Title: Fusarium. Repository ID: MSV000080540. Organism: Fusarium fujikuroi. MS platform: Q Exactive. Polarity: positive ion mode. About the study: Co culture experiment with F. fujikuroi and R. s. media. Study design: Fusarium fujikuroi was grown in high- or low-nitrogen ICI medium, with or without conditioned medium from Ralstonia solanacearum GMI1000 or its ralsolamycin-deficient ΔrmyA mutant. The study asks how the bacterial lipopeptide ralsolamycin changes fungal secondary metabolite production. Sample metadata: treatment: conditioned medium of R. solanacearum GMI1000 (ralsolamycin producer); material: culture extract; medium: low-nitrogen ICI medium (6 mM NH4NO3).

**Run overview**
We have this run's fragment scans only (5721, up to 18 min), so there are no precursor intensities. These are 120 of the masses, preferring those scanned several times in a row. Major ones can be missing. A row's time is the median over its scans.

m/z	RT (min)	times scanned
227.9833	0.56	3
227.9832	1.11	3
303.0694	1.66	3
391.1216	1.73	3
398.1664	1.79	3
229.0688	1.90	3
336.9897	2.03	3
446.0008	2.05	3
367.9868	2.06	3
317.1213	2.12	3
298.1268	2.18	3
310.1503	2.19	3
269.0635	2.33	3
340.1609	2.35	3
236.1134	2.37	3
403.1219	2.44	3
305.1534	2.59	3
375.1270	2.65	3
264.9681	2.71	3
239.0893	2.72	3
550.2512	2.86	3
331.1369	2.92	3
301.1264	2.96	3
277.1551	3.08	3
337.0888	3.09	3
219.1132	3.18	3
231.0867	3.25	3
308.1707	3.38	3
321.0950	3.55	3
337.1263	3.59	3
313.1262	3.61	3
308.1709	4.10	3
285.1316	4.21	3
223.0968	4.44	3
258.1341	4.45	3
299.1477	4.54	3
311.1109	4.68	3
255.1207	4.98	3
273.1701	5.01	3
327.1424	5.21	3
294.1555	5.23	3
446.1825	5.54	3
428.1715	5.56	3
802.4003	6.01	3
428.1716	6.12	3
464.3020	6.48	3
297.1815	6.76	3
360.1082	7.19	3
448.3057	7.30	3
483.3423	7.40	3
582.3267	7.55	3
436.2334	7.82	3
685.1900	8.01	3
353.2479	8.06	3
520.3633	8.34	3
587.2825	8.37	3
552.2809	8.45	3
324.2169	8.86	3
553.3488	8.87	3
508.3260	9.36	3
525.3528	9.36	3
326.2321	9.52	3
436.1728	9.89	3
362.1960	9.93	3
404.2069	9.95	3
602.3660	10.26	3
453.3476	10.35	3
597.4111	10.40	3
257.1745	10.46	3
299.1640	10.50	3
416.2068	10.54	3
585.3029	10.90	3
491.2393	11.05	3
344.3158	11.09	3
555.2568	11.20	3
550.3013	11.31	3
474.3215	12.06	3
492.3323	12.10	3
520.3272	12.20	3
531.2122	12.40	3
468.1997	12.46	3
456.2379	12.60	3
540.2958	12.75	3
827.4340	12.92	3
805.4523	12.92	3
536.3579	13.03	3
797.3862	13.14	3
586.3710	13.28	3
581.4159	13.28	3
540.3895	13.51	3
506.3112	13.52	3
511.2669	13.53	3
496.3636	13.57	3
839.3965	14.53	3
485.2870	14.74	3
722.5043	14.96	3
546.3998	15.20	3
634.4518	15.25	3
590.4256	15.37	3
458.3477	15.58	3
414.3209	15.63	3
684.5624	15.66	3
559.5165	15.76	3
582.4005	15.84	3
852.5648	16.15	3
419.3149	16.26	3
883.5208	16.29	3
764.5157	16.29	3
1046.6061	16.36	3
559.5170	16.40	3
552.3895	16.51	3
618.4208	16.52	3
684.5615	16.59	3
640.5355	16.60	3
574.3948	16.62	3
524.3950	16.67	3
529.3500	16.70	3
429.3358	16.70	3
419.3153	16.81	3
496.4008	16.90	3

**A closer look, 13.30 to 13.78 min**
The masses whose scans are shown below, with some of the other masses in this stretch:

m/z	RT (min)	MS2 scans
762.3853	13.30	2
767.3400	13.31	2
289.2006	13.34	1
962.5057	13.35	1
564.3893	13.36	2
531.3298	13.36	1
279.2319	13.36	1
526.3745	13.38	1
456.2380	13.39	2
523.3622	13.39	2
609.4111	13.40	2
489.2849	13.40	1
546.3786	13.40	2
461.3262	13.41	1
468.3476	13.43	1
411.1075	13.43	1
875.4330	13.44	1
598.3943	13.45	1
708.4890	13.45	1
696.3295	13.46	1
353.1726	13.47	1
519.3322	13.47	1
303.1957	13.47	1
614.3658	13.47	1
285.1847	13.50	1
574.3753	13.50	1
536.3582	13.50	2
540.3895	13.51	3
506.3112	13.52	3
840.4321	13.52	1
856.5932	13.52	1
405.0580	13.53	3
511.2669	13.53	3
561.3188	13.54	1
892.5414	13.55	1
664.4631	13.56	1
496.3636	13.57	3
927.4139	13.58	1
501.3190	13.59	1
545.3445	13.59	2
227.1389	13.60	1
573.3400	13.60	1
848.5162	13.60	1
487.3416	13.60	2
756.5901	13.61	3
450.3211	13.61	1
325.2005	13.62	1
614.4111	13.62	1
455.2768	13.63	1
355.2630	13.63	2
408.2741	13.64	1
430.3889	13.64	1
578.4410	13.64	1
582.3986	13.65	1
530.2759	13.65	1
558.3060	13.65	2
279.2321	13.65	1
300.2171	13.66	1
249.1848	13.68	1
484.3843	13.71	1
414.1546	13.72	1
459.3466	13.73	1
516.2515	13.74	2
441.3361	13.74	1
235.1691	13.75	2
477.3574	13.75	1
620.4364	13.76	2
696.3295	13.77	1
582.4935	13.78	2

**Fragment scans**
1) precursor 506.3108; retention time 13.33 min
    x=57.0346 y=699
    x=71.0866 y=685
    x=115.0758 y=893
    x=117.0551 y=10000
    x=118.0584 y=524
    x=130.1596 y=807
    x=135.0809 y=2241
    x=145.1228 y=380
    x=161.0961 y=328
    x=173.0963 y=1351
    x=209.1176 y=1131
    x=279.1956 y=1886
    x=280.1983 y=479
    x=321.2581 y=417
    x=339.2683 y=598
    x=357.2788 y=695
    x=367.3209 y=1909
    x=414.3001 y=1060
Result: C28H44NO7+; most likely C28H40O7 as [M+NH4]+. No structure assigned. Estimated probability 0.96.
Peaks:
- 414.3001 C26H40NO3+ loss of C2H4O4
- 357.2788 C24H37O2+ loss of C4H7NO5
- 339.2683 C24H35O+ loss of C4H9NO6
- 321.2581 C24H33+ loss of C4H11NO7
- 279.1956 C17H27O3+
- 209.1176 C12H17O3+
- 173.0963 C12H13O+
- 135.0809 C9H11O+
- 117.0551 C5H9O3+
- 115.0758 C6H11O2+
- 71.0866 C5H11+
- 57.0346 C3H5O+

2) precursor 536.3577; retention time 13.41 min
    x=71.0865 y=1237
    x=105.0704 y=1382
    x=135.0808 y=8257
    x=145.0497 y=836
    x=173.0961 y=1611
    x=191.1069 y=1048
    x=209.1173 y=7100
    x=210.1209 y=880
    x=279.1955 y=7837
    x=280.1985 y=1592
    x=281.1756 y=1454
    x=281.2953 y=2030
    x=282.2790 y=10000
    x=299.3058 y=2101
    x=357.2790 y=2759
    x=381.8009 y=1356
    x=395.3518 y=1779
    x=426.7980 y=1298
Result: Ion formula C30H50NO7+; adduct and structure open. Estimated probability 0.99. Likely class: Benzene and substituted derivatives.
Peaks:
- 395.3518 C25H47O3+ loss of C5H3NO4
- 357.2790 C24H37O2+ loss of C6H13NO5
- 282.2790 C18H36NO+
- 281.1756 C16H25O4+
- 279.1955 C17H27O3+
- 209.1173 C12H17O3+
- 191.1069 C12H15O2+
- 173.0961 C12H13O+
- 145.0497 C6H9O4+
- 135.0808 C9H11O+
- 105.0704 C8H9+
- 71.0865 C5H11+

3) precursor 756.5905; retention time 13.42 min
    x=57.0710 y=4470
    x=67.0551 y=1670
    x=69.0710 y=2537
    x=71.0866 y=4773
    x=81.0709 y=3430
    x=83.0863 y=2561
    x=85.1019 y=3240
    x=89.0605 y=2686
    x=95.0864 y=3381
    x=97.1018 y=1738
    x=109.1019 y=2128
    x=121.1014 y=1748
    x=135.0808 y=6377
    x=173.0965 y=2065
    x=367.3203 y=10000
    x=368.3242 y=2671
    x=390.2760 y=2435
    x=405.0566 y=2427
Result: C43H83NO7P+; most likely C43H82NO7P as [M+H]+. No structure assigned. Estimated probability 0.97. Likely class: Glycerophospholipids.
Peaks:
- 390.2760 C20H41NO4P+
- 367.3203 C23H43O3+
- 173.0965 C12H13O+
- 135.0808 C9H11O+
- 121.1014 C9H13+
- 109.1019 C8H13+
- 97.1018 C7H13+
- 95.0864 C7H11+
- 85.1019 C6H13+
- 83.0863 C6H11+
- 81.0709 C6H9+
- 71.0866 C5H11+
- 69.0710 C5H9+
- 67.0551 C5H7+
- 57.0710 C4H9+

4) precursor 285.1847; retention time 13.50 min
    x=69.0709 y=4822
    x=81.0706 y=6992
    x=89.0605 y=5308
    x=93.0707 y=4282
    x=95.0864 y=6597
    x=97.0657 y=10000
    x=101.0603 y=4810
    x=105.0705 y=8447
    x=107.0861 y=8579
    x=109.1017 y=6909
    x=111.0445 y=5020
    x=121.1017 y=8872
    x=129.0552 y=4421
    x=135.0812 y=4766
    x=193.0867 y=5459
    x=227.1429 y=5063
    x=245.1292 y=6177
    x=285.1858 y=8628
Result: Ion formula C19H25O2+; adduct and structure open. Estimated probability 0.99.
Peaks:
- 285.1858 C19H25O2+ precursor
- 227.1429 C16H19O+ loss of C3H6O
- 135.0812 C9H11O+ loss of C10H14O
- 121.1017 C9H13+ loss of C10H12O2
- 111.0445 C6H7O2+ loss of C13H18
- 109.1017 C8H13+ loss of C11H12O2
- 107.0861 C8H11+ loss of C11H14O2
- 105.0705 C8H9+ loss of C11H16O2
- 101.0603 C5H9O2+ loss of C14H16
- 97.0657 C6H9O+ loss of C13H16O
- 95.0864 C7H11+ loss of C12H14O2
- 93.0707 C7H9+ loss of C12H16O2
- 81.0706 C6H9+
- 69.0709 C5H9+

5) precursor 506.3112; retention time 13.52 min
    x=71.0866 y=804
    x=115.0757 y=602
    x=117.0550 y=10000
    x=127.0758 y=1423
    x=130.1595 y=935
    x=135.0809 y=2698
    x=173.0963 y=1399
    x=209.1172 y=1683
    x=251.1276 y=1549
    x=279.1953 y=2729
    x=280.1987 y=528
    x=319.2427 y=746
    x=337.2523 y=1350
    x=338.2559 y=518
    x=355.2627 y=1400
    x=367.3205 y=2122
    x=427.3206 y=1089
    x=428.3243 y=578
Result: C28H44NO7+; most likely C28H40O7 as [M+NH4]+. No structure assigned. Estimated probability 0.94.
Peaks:
- 355.2627 C24H35O2+ loss of C4H9NO5
- 337.2523 C24H33O+ loss of C4H11NO6
- 279.1953 C17H27O3+
- 251.1276 C14H19O4+
- 209.1172 C12H17O3+
- 173.0963 C12H13O+
- 135.0809 C9H11O+
- 127.0758 C7H11O2+
- 117.0550 C5H9O3+
- 115.0757 C6H11O2+
- 71.0866 C5H11+

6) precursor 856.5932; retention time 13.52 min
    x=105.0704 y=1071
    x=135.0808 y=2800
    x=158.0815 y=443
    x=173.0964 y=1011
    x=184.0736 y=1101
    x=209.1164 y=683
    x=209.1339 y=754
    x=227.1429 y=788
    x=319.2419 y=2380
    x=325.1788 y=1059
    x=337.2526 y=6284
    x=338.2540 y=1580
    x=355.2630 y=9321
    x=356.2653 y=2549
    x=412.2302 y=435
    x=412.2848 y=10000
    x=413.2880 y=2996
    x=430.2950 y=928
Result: [M+H]+ of C50H81NO10; a weak lead is CC(CCC(=O)OC1CCC2(C)C(C1)CC(O)C1C2CC(O)C2(C)C(C(C)CCC(=O)NCC(=O)O)CCC12)C1CCC2C3C(O)CC4CC(O)CCC4(C)C3CC(O)C12C or something close to it. Estimated probability 0.52. Likely class: Steroids and steroid derivatives.
Candidates for C50H81NO10 [M+H]+, with the chance of each:
- CC(CCC(=O)OC1CCC2(C)C(C1)CC(O)C1C2CC(O)C2(C)C(C(C)CCC(=O)NCC(=O)O)CCC12)C1CCC2C3C(O)CC4CC(O)CCC4(C)C3CC(O)C12C (40%)
- CC(CCC(=O)NCC(=O)OC1CCC2(C)C(C1)CC(O)C1C2CC(O)C2(C)C(C(C)CCC(=O)O)CCC12)C1CCC2C3C(O)CC4CC(O)CCC4(C)C3CC(O)C12C (30%)
- other (30%)
Peaks:
- 430.2950 C26H40NO4+
- 412.2848 C26H38NO3+
- 412.2302 C28H30NO2+
- 355.2630 C24H35O2+
- 337.2526 C24H33O+
- 319.2419 C24H31+
- 227.1429 C16H19O+
- 209.1339 C16H17+
- 173.0964 C12H13O+
- 158.0815 C7H12NO3+
- 135.0808 C9H11O+
- 105.0704 C8H9+

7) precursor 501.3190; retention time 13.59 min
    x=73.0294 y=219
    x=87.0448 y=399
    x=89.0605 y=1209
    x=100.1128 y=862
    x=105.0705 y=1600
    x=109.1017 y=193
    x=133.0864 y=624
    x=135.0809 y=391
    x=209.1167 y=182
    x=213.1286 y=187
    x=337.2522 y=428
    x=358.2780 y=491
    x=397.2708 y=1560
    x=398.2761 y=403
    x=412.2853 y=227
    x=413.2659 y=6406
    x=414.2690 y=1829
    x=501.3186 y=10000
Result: Tentative composition C28H46NaO6+. Another ion of the same compound would help confirm this. Estimated probability 0.71.
Peaks:
- 501.3186 C28H46NaO6+ precursor
- 413.2659 C24H38NaO4+ loss of C4H8O2
- 397.2708 C24H38NaO3+ loss of C4H8O3
- 337.2522 C22H34NaO+ loss of C6H12O5
- 135.0809 C9H11O+
- 105.0705 C8H9+
- 87.0448 C4H7O2+

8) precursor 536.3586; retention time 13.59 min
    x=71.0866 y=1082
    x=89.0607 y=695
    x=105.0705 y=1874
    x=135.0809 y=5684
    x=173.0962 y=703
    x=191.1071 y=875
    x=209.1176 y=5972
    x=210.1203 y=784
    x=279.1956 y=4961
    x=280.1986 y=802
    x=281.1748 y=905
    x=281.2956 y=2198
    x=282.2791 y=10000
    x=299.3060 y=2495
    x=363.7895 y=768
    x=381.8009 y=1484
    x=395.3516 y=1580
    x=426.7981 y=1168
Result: Ion formula C30H50NO7+; adduct and structure open. Estimated probability 0.99. Likely class: Benzene and substituted derivatives.
Peaks:
- 395.3516 C25H47O3+ loss of C5H3NO4
- 282.2791 C18H36NO+
- 281.1748 C16H25O4+
- 279.1956 C17H27O3+
- 209.1176 C12H17O3+
- 191.1071 C12H15O2+
- 173.0962 C12H13O+
- 135.0809 C9H11O+
- 105.0705 C8H9+
- 71.0866 C5H11+

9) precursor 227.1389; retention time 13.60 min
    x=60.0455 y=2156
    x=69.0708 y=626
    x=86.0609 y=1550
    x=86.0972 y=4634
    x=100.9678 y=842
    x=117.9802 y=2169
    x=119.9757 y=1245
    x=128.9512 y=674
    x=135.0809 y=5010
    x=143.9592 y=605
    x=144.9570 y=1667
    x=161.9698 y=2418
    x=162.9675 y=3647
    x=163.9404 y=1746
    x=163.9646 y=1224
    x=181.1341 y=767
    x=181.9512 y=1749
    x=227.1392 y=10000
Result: C11H19N2O3+; most likely C11H18N2O3 as [M+H]+. No structure assigned.

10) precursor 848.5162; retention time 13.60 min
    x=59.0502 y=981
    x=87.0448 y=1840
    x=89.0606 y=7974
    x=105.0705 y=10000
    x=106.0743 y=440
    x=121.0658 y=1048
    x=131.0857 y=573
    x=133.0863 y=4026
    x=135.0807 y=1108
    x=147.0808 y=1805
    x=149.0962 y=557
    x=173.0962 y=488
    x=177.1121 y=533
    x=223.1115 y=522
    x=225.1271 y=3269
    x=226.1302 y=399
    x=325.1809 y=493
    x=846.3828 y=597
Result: C46H74NO13+; most likely C46H70O13 as [M+NH4]+. No structure assigned. Estimated probability 0.71.
Candidates for C46H70O13 [M+NH4]+, with the chance of each:
- CC(OCCOCCOCCOCCOCCOCCOCCOCCOCCOCCOCCOCCOc1ccc(C(C)c2ccccc2)cc1)c1ccccc1 (in silico) (11%)
- other (89%)
Peaks:
- 325.1809 C21H25O3+
- 225.1271 C16H17O+
- 223.1115 C16H15O+
- 173.0962 C12H13O+
- 149.0962 C10H13O+
- 147.0808 C10H11O+
- 135.0807 C9H11O+
- 131.0857 C10H11+
- 121.0658 C8H9O+
- 105.0705 C8H9+
- 87.0448 C4H7O2+
- 59.0502 C3H7O+

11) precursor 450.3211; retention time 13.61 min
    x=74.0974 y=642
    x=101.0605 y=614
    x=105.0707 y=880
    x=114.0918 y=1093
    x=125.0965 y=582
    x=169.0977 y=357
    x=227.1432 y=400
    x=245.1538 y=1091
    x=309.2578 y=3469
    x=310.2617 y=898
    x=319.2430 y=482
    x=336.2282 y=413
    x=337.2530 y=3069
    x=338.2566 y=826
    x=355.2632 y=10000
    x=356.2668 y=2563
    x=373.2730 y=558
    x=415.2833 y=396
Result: [M+NH4]+ of C26H40O5; best candidate, uncertain: CC(=O)OC1CCC2(C)C(CCC3C2CC(=O)C2(C)C(C(C)CCC(=O)O)CCC32)C1. Estimated probability 0.55. Likely class: Steroids and steroid derivatives.
Candidates for C26H40O5 [M+NH4]+, with the chance of each:
- CC(=O)OC1CCC2(C)C(CCC3C2CC(=O)C2(C)C(C(C)CCC(=O)O)CCC32)C1 (55%)
- CC(=O)OC1CCC2(C)C(CC(=O)C3C2CCC2(C)C(C(C)CCC(=O)O)CCC32)C1 (3%)
- other (42%)
Peaks:
- 373.2730 C24H37O3+ loss of C2H7NO2
- 355.2632 C24H35O2+
- 337.2530 C24H33O+
- 319.2430 C24H31+
- 309.2578 C23H33+
- 245.1538 C16H21O2+
- 227.1432 C16H19O+
- 125.0965 C8H13O+
- 105.0707 C8H9+
- 101.0605 C5H9O2+

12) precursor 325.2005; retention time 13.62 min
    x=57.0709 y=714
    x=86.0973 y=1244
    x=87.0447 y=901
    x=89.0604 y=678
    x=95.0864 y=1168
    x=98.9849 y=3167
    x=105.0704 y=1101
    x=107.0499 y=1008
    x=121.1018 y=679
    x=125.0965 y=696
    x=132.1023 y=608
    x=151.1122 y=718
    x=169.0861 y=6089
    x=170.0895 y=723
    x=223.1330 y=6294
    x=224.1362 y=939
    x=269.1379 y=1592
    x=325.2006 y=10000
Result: Mass differences fit C4H8 to 269.1379. Small ions: 151.1122 C10H15O+, 132.1023 C6H14NO2+, 125.0965 C8H13O+, 121.1018 C9H13+, 107.0499 C7H7O+, 105.0704 C8H9+, 95.0864 C7H11+, 89.0604 C4H9O2+, 87.0447 C4H7O2+, 86.0973 C5H12N+.

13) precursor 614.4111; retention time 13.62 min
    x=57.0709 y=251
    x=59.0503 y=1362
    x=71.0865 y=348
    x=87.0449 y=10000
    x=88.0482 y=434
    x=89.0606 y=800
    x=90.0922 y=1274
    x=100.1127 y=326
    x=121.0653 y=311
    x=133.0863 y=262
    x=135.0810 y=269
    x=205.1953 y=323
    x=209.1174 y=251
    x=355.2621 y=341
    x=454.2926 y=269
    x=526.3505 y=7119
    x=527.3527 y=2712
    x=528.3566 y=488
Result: Tentative composition C29H60NO12+. Estimated probability 0.64.
Candidates for C29H56O12 [M+NH4]+, with the chance of each:
- CCCCCCCCC(=O)OCCOCCOCCOCCOCCOCCOCCOCCOCCOC(C)=O (18%)
- other (82%)
Peaks:
- 526.3505 C29H50O8+•
- 89.0606 C4H9O2+
- 87.0449 C4H7O2+
- 59.0503 C3H7O+

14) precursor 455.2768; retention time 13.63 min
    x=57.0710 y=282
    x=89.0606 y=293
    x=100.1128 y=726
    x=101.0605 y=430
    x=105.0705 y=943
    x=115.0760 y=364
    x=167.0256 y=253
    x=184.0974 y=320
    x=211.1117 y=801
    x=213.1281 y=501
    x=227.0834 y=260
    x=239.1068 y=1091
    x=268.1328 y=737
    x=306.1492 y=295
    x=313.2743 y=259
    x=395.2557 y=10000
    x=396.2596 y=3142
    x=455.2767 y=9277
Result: Appears at about the same time as scan 11, and the two masses fit one molecule, C26H40O5, as [M+NH4]+ there and [M+Na]+ here. That would make the ion C26H40NaO5+.
Peaks:
- 455.2767 C26H40NaO5+ precursor
- 395.2557 C24H36NaO3+ loss of C2H4O2
- 239.1068 C16H15O2+
- 213.1281 C15H17O+
- 211.1117 C15H15O+
- 105.0705 C8H9+
- 101.0605 C5H9O2+

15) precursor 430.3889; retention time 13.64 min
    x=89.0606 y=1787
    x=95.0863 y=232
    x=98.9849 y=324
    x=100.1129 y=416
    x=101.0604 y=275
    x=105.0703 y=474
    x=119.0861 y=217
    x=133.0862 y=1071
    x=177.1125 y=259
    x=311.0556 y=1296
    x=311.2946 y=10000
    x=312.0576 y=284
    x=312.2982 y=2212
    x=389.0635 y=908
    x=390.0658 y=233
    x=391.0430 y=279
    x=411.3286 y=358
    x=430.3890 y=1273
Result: [M]+ of C25H52NO4; a weak lead is bis(2-hydroxyethyl)-methyl-(2-octadecanoyloxyethyl)azanium, CCCCCCCCCCCCCCCCCC(=O)OCC[N+](C)(CCO)CCO or something close to it. Estimated probability 0.56.
Peaks:
- 430.3890 C25H52NO4+ precursor
- 311.2946 C20H39O2+ loss of C5H13NO2
- 105.0703 C8H9+
- 100.1129 C6H14N+

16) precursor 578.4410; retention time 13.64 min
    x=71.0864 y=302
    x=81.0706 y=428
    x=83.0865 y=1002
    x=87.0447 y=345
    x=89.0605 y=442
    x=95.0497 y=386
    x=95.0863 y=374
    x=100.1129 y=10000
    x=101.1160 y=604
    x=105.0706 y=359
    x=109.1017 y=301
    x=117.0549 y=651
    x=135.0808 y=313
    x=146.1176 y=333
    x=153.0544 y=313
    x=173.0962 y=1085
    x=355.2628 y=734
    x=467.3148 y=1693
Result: Tentative formulas, best first: C34H60NO6+, score 0.78. Assuming C34H60NO6+: peaks explained: 173.0962 C12H13O+, 117.0549 C5H9O3+, 83.0865 C6H11+, 81.0706 C6H9+.

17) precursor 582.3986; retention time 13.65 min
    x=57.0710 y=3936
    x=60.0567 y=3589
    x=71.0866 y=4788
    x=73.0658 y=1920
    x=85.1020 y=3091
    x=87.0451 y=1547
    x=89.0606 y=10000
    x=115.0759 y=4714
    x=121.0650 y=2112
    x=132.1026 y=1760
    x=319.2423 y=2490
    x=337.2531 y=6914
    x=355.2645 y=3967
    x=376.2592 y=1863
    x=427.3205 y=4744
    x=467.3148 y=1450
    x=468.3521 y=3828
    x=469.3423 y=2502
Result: Small ions: 132.1026 C6H14NO2+, 121.0650 C8H9O+, 115.0759 C6H11O2+, 89.0606 C4H9O2+, 87.0451 C4H7O2+, 85.1020 C6H13+, 73.0658 C4H9O+.

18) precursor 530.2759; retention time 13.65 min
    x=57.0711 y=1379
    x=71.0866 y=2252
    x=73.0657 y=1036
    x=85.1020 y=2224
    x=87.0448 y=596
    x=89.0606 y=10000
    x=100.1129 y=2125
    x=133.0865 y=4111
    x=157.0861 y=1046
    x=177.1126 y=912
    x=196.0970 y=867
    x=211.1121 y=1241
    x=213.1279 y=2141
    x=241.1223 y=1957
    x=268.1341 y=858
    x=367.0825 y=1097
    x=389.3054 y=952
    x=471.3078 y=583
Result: Tentative formulas, best first: C29H40NO8+, score 0.23. Small ions: 133.0865 C6H13O3+, 100.1129 C6H14N+, 89.0606 C4H9O2+, 87.0448 C4H7O2+, 85.1020 C6H13+, 73.0657 C4H9O+.

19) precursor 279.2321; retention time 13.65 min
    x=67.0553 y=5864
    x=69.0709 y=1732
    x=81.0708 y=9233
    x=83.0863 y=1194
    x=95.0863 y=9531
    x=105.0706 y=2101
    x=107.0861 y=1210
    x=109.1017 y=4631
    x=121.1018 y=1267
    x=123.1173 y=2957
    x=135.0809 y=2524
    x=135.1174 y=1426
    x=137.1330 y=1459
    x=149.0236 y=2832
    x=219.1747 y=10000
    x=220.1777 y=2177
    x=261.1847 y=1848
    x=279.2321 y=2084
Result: Ion formula C18H31O2+; adduct and structure open. Estimated probability 1.00. Likely class: Fatty Acyls.
Peaks:
- 279.2321 C18H31O2+ precursor
- 219.1747 C15H23O+ loss of C3H8O
- 137.1330 C10H17+ loss of C8H14O2
- 135.1174 C10H15+ loss of C8H16O2
- 135.0809 C9H11O+ loss of C9H20O
- 123.1173 C9H15+ loss of C9H16O2
- 121.1018 C9H13+ loss of C9H18O2
- 109.1017 C8H13+ loss of C10H18O2
- 107.0861 C8H11+ loss of C10H20O2
- 105.0706 C8H9+ loss of C10H22O2
- 95.0863 C7H11+ loss of C11H20O2
- 83.0863 C6H11+ loss of C12H20O2
- 81.0708 C6H9+ loss of C12H22O2
- 69.0709 C5H9+
- 67.0553 C5H7+

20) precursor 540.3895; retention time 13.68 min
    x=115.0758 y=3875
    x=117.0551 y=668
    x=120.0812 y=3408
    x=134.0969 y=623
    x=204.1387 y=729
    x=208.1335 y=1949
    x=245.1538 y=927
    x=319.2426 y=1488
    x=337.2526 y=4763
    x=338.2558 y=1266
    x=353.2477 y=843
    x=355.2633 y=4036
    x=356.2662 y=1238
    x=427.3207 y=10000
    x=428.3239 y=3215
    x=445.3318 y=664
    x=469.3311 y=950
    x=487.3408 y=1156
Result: Tentative composition C30H54NO7+. Estimated probability 0.77.
Peaks:
- 487.3408 C30H47O5+ loss of 2 H2O + NH3
- 469.3311 C30H45O4+
- 445.3318 C28H45O4+
- 427.3207 C28H43O3+
- 245.1538 C16H21O2+
- 208.1335 C12H18NO2+
- 204.1387 C13H18NO+
- 117.0551 C5H9O3+
- 115.0758 C6H11O2+

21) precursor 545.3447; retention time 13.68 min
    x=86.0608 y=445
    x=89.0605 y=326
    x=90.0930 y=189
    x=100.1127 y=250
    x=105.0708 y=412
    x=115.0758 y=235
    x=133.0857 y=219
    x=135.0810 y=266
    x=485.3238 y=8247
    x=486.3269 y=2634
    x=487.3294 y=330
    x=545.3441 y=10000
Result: C30H50NaO7+; most likely C30H50O7 as [M+Na]+. No structure assigned. Estimated probability 0.97. Likely class: Steroids and steroid derivatives.
Peaks:
- 545.3441 C30H50NaO7+ precursor
- 485.3238 C28H46NaO5+ loss of C2H4O2
- 105.0708 C8H9+

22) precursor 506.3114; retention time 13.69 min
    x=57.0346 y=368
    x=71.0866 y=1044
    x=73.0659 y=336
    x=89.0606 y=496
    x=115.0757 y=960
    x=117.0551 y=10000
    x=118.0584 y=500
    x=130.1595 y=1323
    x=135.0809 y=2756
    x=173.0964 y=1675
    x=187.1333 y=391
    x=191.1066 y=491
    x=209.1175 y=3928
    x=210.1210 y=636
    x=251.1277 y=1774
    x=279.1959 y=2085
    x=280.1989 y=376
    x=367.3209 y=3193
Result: C28H44NO7+; most likely C28H40O7 as [M+NH4]+. No structure assigned. Estimated probability 0.97.
Peaks:
- 279.1959 C17H27O3+
- 251.1277 C14H19O4+
- 209.1175 C12H17O3+
- 191.1066 C12H15O2+
- 173.0964 C12H13O+
- 135.0809 C9H11O+
- 117.0551 C5H9O3+
- 115.0757 C6H11O2+
- 71.0866 C5H11+

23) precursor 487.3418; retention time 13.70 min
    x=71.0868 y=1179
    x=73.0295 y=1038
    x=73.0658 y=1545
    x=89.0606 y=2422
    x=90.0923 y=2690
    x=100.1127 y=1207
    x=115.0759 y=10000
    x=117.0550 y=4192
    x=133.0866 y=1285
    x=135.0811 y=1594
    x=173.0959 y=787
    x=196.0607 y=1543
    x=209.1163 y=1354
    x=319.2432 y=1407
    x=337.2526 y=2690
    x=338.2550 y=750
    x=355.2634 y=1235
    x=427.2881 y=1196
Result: Tentative composition C30H47O5+. Estimated probability 0.77.
Peaks:
- 355.2634 C24H35O2+ loss of C6H12O3
- 337.2526 C24H33O+ loss of C6H14O4
- 173.0959 C12H13O+
- 135.0811 C9H11O+
- 117.0550 C5H9O3+
- 115.0759 C6H11O2+
- 73.0658 C4H9O+
- 73.0295 C3H5O2+

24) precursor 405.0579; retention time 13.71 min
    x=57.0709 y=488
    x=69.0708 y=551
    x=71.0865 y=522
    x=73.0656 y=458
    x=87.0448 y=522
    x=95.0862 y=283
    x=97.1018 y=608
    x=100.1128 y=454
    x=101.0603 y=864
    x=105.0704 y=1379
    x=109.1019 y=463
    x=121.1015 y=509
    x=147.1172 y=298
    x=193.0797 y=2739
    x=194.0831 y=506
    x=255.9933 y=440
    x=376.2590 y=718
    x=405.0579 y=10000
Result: Small ions: 147.1172 C11H15+, 121.1015 C9H13+, 109.1019 C8H13+, 105.0704 C8H9+, 101.0603 C5H9O2+, 100.1128 C6H14N+, 97.1018 C7H13+, 95.0862 C7H11+, 87.0448 C4H7O2+, 73.0656 C4H9O+, 69.0708 C5H9+.

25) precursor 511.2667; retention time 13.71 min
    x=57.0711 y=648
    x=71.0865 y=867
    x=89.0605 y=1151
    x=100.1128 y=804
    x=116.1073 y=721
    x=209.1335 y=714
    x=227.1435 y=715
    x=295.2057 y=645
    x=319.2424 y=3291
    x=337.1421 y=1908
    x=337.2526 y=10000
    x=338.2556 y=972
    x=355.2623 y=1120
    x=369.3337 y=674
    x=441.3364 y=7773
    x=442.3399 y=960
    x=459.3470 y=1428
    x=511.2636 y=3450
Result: This mass peaks at the same time as that of scan 1, and together they fit one molecule, C28H40O7, as [M+NH4]+ there and [M+Na]+ here. The ion is then C28H40NaO7+.
Peaks:
- 511.2636 C28H40NaO7+ precursor
- 355.2623 C22H36NaO2+ loss of C6H4O5
- 337.1421 C19H22NaO4+ loss of C9H18O3
- 319.2424 C24H31+ loss of C4H9NaO7
- 295.2057 C21H27O+
- 227.1435 C16H19O+
- 209.1335 C16H17+
- 71.0865 C5H11+

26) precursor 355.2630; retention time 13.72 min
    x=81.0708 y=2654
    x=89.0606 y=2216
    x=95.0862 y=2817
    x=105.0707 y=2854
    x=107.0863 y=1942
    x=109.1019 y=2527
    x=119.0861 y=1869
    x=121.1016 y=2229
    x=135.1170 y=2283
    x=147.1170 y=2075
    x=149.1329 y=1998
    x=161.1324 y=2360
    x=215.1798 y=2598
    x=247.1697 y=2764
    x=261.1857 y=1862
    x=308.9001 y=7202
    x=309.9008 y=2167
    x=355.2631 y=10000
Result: Ion formula C24H35O2+; adduct and structure open. Possibly formed in the source. Estimated probability 1.00.
Peaks:
- 355.2631 C24H35O2+ precursor
- 261.1857 C17H25O2+ loss of C7H10
- 247.1697 C16H23O2+ loss of C8H12
- 215.1798 C16H23+ loss of C8H12O2
- 161.1324 C12H17+ loss of C12H18O2
- 149.1329 C11H17+
- 147.1170 C11H15+
- 135.1170 C10H15+
- 121.1016 C9H13+
- 119.0861 C9H11+
- 109.1019 C8H13+
- 107.0863 C8H11+
- 105.0707 C8H9+
- 95.0862 C7H11+
- 81.0708 C6H9+

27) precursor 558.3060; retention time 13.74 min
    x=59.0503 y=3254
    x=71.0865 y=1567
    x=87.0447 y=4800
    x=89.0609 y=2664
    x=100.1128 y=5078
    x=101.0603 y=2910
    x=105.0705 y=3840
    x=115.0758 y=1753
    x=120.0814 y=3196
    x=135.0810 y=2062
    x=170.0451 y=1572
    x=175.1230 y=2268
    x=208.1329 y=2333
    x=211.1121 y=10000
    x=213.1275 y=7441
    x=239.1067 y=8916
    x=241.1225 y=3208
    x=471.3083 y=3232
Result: Tentative composition C31H44NO8+. Estimated probability 0.61.
Peaks:
- 241.1225 C16H17O2+
- 239.1067 C16H15O2+
- 213.1275 C15H17O+
- 211.1121 C15H15O+
- 208.1329 C12H18NO2+
- 170.0451 C7H8NO4+
- 135.0810 C9H11O+
- 120.0814 C8H10N+
- 115.0758 C6H11O2+
- 105.0705 C8H9+
- 101.0603 C5H9O2+
- 100.1128 C6H14N+
- 87.0447 C4H7O2+
- 71.0865 C5H11+
- 59.0503 C3H7O+

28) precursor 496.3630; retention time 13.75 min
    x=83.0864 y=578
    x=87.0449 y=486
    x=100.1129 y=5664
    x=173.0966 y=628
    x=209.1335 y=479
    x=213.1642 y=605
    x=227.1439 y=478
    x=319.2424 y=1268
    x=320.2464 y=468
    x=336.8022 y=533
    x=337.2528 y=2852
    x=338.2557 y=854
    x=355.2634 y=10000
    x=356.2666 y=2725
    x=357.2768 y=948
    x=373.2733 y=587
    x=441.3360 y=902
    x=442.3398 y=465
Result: Tentative composition C28H50NO6+. Some main peaks are unassigned, so the spectrum may be mixed.

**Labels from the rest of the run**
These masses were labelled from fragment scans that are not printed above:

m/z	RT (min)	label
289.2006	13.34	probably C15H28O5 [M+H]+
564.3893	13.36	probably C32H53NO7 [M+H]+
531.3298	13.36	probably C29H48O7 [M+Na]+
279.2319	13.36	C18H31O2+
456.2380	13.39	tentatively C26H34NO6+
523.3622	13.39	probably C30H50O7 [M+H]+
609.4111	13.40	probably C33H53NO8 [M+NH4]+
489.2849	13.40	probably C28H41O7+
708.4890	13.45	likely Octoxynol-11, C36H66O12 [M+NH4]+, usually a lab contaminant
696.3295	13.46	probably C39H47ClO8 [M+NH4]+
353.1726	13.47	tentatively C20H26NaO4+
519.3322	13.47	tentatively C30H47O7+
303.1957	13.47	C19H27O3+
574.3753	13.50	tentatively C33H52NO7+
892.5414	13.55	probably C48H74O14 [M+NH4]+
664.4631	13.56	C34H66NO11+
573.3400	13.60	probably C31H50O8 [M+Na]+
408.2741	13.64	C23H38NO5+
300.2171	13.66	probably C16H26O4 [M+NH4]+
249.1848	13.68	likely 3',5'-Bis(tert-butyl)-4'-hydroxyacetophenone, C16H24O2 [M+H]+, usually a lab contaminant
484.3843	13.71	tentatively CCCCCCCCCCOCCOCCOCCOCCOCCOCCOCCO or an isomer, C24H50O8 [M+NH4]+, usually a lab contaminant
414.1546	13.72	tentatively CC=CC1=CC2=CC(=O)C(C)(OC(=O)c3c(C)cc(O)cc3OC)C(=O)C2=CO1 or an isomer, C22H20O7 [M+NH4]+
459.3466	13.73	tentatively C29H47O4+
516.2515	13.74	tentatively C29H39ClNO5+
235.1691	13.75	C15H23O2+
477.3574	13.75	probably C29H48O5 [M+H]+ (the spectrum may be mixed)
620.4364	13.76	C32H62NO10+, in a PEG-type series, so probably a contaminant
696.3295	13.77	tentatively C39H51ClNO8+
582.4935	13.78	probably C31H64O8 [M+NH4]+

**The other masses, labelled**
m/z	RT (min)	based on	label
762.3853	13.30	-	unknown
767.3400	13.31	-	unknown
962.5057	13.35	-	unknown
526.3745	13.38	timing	probably [M+NH4]+ of the molecule that gives 531.3298 (C29H48O7)
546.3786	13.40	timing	probably [M+H-H2O]+ of the molecule that gives 564.3893 (C32H53NO7)
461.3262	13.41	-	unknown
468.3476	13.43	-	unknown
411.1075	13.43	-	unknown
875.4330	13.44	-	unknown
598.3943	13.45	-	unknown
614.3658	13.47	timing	probably [M+Na]+ of the molecule that gives 609.4111 (C33H53NO8)
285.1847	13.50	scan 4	C19H25O2+
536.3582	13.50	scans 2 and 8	C30H50NO7+
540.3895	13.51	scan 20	tentatively C30H54NO7+
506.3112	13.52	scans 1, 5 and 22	probably C28H40O7 [M+NH4]+
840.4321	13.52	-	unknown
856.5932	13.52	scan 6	tentatively CC(CCC(=O)OC1CCC2(C)C(C1)CC(O)C1C2CC(O)C2(C)C(C(C)CCC(=O)NCC(=O)O)CCC12)C1CCC2C3C(O)CC4CC(O)CCC4(C)C3CC(O)C12C or an isomer, C50H81NO10 [M+H]+
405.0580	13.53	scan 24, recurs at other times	unknown (perhaps background, or a peak's tail)
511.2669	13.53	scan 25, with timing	probably [M+Na]+ of the molecule that gives 506.3112 (C28H40O7)
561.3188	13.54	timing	probably [M+K]+ of the molecule that gives 545.3445 (C30H50O7)
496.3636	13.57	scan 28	tentatively C28H50NO6+ (the spectrum may be mixed)
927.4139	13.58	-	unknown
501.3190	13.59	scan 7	tentatively C28H46NaO6+
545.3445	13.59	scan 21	probably C30H50O7 [M+Na]+
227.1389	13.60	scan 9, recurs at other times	probably C11H18N2O3 [M+H]+ (perhaps background, or a peak's tail)
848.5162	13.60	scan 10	probably C46H70O13 [M+NH4]+
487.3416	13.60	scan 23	tentatively C30H47O5+
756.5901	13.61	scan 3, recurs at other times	probably C43H82NO7P [M+H]+ (perhaps background, or a peak's tail)
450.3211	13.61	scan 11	tentatively CC(=O)OC1CCC2(C)C(CCC3C2CC(=O)C2(C)C(C(C)CCC(=O)O)CCC32)C1, C26H40O5 [M+NH4]+
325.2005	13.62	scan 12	unknown
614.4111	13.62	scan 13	tentatively C29H60NO12+
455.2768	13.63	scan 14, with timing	probably [M+Na]+ of the molecule that gives 450.3211 (C26H40O5)
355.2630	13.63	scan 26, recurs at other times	C24H35O2+ (perhaps background, or a peak's tail)
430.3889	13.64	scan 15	tentatively bis(2-hydroxyethyl)-methyl-(2-octadecanoyloxyethyl)azanium or an isomer, C25H52NO4 [M]+, usually a lab contaminant
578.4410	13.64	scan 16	unknown
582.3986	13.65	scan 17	unknown
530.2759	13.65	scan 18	unknown
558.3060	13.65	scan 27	tentatively C31H44NO8+
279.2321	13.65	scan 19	C18H31O2+
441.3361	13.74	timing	probably [M+H-2H2O]+ of the molecule that gives 477.3574 (C29H48O5)

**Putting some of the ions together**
- At 13.36 min, 2 masses probably come from one molecule, C32H53NO7: 564.3893 [M+H]+ and 546.3786 [M+H-H2O]+.
- At 13.36 min, 2 masses probably come from one molecule, C29H48O7: 531.3298 [M+Na]+ and 526.3745 [M+NH4]+.
- At 13.40 min, 2 masses probably come from one molecule, C33H53NO8: 609.4111 [M+NH4]+ and 614.3658 [M+Na]+.
- At 13.52 min, 2 masses probably come from one molecule, C28H40O7: 506.3112 [M+NH4]+ and 511.2669 [M+Na]+.
- At 13.59 min, 2 masses probably come from one molecule, C30H50O7: 545.3445 [M+Na]+ and 561.3188 [M+K]+.
- At 13.61 min, 2 masses probably come from one molecule, tentatively CC(=O)OC1CCC2(C)C(CCC3C2CC(=O)C2(C)C(C(C)CCC(=O)O)CCC32)C1 (C26H40O5): 450.3211 [M+NH4]+ and 455.2768 [M+Na]+.
- At 13.75 min, 2 masses probably come from one molecule, C29H48O5: 477.3574 [M+H]+ and 441.3361 [M+H-2H2O]+.